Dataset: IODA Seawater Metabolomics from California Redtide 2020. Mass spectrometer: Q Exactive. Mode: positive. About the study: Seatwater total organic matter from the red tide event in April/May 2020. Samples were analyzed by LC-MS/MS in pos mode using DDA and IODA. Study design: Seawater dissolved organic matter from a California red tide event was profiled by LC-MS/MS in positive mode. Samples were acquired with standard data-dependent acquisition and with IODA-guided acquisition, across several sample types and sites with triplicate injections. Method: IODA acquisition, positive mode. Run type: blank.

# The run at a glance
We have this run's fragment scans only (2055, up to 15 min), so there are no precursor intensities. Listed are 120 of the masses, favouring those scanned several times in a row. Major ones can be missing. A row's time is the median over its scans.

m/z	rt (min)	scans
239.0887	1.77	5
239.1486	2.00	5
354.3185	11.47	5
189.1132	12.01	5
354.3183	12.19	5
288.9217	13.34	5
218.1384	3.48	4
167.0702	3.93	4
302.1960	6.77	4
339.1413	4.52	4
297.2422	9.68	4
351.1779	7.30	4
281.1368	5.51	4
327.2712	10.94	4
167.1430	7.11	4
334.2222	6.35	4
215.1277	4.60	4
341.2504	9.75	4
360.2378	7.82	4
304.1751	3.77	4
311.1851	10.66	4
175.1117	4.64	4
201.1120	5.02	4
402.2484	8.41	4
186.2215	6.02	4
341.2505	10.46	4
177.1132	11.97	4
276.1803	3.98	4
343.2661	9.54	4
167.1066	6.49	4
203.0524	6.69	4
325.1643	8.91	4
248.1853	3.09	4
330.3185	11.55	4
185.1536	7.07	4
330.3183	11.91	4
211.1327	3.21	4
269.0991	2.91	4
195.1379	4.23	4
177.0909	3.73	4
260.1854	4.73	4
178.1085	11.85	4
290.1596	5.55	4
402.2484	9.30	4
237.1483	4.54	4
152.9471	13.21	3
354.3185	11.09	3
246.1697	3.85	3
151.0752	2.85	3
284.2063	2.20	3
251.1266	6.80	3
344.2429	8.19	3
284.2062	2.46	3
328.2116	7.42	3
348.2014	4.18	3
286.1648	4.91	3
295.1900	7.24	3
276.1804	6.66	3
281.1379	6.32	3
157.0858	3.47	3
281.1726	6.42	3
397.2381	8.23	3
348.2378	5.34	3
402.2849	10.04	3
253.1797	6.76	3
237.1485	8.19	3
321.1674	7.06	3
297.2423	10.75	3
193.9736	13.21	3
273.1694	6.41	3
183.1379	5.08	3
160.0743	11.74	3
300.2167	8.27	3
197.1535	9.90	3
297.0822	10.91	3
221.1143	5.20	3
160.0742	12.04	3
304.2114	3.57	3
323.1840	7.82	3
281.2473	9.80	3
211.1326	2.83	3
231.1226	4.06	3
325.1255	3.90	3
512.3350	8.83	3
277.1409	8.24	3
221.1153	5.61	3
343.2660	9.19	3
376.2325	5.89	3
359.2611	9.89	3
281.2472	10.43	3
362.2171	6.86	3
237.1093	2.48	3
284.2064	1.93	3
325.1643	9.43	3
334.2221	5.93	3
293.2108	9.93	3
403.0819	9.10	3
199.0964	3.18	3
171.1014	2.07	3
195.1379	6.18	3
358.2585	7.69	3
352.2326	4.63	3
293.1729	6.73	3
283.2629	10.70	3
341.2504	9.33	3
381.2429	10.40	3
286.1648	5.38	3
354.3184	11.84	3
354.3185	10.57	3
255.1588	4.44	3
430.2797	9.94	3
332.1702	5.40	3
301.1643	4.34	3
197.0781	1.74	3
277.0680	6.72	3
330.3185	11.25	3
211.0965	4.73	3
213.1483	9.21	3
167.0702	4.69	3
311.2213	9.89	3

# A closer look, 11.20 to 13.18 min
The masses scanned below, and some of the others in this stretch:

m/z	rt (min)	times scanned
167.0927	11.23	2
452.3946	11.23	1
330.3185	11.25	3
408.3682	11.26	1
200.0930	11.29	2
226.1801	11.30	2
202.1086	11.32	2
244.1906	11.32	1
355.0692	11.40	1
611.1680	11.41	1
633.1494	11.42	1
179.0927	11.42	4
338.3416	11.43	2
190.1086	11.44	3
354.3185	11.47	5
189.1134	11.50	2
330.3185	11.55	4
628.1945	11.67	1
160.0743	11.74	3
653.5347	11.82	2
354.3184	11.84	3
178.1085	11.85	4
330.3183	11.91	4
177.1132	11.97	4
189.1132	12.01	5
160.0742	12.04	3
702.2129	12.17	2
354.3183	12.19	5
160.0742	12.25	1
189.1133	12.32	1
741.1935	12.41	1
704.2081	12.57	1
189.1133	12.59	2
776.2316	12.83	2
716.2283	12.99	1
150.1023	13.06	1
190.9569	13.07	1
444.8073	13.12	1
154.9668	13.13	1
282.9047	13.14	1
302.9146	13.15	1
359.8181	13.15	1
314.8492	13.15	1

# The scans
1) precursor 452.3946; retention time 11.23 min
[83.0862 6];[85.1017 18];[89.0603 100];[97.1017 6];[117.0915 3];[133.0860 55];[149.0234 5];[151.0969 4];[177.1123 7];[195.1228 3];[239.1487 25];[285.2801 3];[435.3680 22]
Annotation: Tentatively CCCCCCCCCCCCCCOCCOCCOCCOCCOCCO or a related isomer (C24H50O6, [M+NH4]+). Confidence 0.54.
Assigned peaks:
m/z 435.3680 C24H51O6+ (loss of NH3)
m/z 239.1487 C10H23O6+
m/z 151.0969 C6H15O4+
m/z 97.1017 C7H13+
m/z 85.1017 C6H13+
m/z 83.0862 C6H11+

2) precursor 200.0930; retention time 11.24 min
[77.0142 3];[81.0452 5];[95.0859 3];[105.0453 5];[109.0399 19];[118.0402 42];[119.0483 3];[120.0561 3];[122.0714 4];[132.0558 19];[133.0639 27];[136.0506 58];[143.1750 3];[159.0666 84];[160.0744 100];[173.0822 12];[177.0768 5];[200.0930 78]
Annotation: Ion formula C10H10N5+; adduct and structure open. Confidence 0.93.
Assigned peaks:
m/z 200.0930 C10H10N5+ precursor
m/z 173.0822 C9H9N4+ (loss of HCN)
m/z 160.0744 C8H8N4+•
m/z 159.0666 C8H7N4+ (loss of C2H3N)
m/z 133.0639 C7H7N3+•
m/z 132.0558 C7H6N3+ (loss of C3H4N2)
m/z 122.0714 C6H8N3+ (loss of C4H2N2)
m/z 118.0402 C6H4N3+ (loss of C4H6N2)
m/z 105.0453 C6H5N2+ (loss of C4H5N3)
m/z 81.0452 C4H5N2+

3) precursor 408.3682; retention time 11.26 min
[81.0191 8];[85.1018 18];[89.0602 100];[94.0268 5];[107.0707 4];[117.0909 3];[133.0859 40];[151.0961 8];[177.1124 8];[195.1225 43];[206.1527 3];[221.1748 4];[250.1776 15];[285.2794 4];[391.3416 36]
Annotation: Tentatively 2-[2-[2-(2-tetradecoxyethoxy)ethoxy]ethoxy]ethanol, CCCCCCCCCCCCCCOCCOCCOCCOCCO or a related isomer (C22H46O5, [M+NH4]+). Confidence 0.66.
Assigned peaks:
m/z 391.3416 C22H47O5+ (loss of NH3)
m/z 195.1225 C8H19O5+
m/z 151.0961 C6H15O4+
m/z 107.0707 C4H11O3+
m/z 85.1018 C6H13+

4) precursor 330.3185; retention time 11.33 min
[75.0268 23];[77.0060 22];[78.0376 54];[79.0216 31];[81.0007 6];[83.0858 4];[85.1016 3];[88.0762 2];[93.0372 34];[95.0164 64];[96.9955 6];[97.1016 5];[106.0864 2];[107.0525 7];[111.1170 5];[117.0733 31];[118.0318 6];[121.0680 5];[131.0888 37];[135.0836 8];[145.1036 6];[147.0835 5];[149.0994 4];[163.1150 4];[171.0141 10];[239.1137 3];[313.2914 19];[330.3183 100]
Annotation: Fragments with one fitting formula: 111.1170 C8H15+, 97.1016 C7H13+, 83.0858 C6H11+.

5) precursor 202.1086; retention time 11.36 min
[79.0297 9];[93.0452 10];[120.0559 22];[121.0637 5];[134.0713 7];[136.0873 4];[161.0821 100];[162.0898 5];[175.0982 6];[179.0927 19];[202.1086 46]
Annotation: Ion formula C10H12N5+; adduct and structure open. Confidence 0.99.
Assigned peaks:
m/z 202.1086 C10H12N5+ precursor
m/z 175.0982 C9H11N4+ (loss of HCN)
m/z 161.0821 C8H9N4+ (loss of C2H3N)
m/z 136.0873 C7H10N3+ (loss of C3H2N2)
m/z 134.0713 C7H8N3+ (loss of C3H4N2)
m/z 120.0559 C6H6N3+ (loss of C4H6N2)
m/z 93.0452 C5H5N2+
m/z 79.0297 C4H3N2+

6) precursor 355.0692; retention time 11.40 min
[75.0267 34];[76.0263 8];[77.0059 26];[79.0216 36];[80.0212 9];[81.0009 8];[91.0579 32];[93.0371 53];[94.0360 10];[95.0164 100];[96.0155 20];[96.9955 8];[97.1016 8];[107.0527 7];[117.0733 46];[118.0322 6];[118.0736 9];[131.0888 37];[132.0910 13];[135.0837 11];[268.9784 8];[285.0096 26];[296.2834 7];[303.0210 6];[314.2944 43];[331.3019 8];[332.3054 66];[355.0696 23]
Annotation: Reads as siloxane background ion. This scan alone may not settle the call. Confidence 0.93.

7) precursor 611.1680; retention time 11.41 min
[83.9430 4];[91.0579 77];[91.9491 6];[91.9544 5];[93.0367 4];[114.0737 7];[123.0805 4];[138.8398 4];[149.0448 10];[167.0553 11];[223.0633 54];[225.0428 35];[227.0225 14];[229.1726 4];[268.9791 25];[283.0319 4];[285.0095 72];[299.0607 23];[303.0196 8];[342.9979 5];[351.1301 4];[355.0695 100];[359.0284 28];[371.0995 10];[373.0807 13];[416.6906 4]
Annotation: Reads as siloxane background ion. Confidence 0.95.

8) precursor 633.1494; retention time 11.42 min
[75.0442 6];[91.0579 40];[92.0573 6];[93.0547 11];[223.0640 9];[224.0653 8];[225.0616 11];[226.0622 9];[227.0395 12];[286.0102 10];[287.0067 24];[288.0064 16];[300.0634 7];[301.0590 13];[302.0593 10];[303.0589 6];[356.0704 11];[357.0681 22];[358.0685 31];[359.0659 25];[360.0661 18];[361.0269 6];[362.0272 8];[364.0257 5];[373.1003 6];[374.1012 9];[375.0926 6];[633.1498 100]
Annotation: Fragments with one fitting formula: 93.0547 C3H9O3+, 75.0442 C3H7O2+.

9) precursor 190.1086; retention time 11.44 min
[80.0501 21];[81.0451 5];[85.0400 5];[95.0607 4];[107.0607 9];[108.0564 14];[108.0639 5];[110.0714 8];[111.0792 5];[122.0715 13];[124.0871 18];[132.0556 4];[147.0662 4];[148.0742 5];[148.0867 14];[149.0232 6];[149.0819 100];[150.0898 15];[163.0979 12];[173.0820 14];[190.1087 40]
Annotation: Ion formula C9H12N5+; adduct and structure open. Confidence 0.99.
Assigned peaks:
m/z 190.1087 C9H12N5+ precursor
m/z 173.0820 C9H9N4+ (loss of NH3)
m/z 163.0979 C8H11N4+ (loss of HCN)
m/z 150.0898 C7H10N4+•
m/z 149.0819 C7H9N4+ (loss of C2H3N)
m/z 148.0867 C8H10N3+ (loss of CH2N2)
m/z 124.0871 C6H10N3+ (loss of C3H2N2)
m/z 122.0715 C6H8N3+ (loss of C3H4N2)
m/z 110.0714 C5H8N3+ (loss of C4H4N2)
m/z 108.0564 C5H6N3+ (loss of C4H6N2)
m/z 107.0607 C6H7N2+ (loss of C3H5N3)
m/z 81.0451 C4H5N2+
m/z 80.0501 C5H6N+

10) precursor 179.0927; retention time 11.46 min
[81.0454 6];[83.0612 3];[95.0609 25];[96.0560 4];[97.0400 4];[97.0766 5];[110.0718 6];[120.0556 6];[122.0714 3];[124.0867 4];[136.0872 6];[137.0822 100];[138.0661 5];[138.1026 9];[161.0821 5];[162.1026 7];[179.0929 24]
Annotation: Ion formula C8H11N4O+; adduct and structure open. Confidence 0.96.
Assigned peaks:
m/z 179.0929 C8H11N4O+ precursor
m/z 161.0821 C8H9N4+ (loss of H2O)
m/z 138.0661 C6H8N3O+ (loss of C2H3N)
m/z 137.0822 C6H9N4+ (loss of C2H2O)
m/z 136.0872 C7H10N3+ (loss of HNCO)
m/z 120.0556 C6H6N3+ (loss of C2H5NO)
m/z 110.0718 C5H8N3+ (loss of C3H3NO)
m/z 97.0766 C5H9N2+ (loss of C3H2N2O)
m/z 95.0609 C5H7N2+ (loss of C3H4N2O)
m/z 81.0454 C4H5N2+ (loss of C4H6N2O)

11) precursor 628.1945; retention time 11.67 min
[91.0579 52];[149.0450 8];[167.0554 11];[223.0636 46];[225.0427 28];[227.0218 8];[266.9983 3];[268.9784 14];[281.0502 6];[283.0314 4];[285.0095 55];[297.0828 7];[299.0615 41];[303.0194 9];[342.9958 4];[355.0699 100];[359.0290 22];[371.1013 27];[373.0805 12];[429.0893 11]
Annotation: Reads as siloxane background ion. Confidence 0.95.

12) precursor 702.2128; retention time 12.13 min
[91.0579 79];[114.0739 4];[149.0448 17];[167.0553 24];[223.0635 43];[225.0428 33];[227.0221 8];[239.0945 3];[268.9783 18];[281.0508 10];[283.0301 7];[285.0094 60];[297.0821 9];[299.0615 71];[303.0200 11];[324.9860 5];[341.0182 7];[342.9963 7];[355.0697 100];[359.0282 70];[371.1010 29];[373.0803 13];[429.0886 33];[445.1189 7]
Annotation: Reads as siloxane background ion. Confidence 0.95.

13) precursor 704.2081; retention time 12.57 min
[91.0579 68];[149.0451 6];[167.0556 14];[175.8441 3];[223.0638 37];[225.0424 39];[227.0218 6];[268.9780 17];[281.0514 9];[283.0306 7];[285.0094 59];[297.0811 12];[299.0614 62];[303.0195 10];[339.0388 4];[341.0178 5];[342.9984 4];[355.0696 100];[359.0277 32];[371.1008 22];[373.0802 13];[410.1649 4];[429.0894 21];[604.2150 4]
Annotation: Reads as siloxane background ion. Confidence 0.95.

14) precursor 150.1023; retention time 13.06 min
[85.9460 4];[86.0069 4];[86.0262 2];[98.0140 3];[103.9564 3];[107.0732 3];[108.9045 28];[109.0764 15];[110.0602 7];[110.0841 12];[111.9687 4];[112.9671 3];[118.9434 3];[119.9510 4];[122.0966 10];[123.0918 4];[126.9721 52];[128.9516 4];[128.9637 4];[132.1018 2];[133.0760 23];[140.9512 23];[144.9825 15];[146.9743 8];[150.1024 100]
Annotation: Ion formula probably C8H12N3+. The call may need more than this one scan.

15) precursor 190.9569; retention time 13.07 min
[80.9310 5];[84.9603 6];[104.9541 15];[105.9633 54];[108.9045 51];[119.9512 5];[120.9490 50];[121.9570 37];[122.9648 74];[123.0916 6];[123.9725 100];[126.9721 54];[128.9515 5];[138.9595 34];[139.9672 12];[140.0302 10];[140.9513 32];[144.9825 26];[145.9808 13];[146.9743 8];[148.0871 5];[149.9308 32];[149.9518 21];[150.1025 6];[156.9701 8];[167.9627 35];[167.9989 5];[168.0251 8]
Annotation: Reads as inorganic or metal-containing ion. Confidence 0.80.

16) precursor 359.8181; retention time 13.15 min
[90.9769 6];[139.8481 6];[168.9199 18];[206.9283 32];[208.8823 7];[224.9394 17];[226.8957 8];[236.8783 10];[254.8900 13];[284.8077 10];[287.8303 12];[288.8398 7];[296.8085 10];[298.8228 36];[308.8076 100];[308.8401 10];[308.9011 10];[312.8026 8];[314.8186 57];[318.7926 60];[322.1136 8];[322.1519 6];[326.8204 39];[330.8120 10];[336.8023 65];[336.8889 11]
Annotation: Reads as inorganic or metal-containing ion. Confidence 0.80.

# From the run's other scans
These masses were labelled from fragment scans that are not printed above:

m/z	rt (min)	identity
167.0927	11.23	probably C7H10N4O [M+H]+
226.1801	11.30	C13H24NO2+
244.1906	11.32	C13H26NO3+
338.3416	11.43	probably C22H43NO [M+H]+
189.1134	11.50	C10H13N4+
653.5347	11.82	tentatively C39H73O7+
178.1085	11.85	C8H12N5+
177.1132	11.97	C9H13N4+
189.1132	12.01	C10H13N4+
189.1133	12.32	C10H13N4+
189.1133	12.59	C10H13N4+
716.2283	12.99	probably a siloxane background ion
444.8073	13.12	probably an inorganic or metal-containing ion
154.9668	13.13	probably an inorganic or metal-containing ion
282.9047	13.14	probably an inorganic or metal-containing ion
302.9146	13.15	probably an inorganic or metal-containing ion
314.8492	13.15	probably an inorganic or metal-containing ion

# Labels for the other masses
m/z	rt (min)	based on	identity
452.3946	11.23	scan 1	tentatively CCCCCCCCCCCCCCOCCOCCOCCOCCOCCO or an isomer, C24H50O6 [M+NH4]+, usually a lab contaminant
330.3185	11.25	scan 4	unassigned
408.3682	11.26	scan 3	tentatively 2-[2-[2-(2-tetradecoxyethoxy)ethoxy]ethoxy]ethanol or an isomer, C22H46O5 [M+NH4]+, usually a lab contaminant
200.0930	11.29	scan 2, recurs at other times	C10H10N5+ (perhaps background, or a peak's tail)
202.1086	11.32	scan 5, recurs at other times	C10H12N5+ (perhaps background, or a peak's tail)
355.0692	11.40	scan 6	probably a siloxane background ion
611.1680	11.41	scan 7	probably a siloxane background ion
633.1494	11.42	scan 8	unassigned
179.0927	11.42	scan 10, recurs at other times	C8H11N4O+ (perhaps background, or a peak's tail)
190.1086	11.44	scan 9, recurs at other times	C9H12N5+ (perhaps background, or a peak's tail)
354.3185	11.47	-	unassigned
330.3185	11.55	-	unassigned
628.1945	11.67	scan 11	probably a siloxane background ion
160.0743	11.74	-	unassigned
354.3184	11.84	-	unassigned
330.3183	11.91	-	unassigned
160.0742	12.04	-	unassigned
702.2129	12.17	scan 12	probably a siloxane background ion
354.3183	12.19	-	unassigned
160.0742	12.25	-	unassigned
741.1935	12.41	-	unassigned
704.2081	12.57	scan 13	probably a siloxane background ion
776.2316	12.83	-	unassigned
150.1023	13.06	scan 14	tentatively C8H12N3+
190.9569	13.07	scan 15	probably an inorganic or metal-containing ion
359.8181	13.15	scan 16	probably an inorganic or metal-containing ion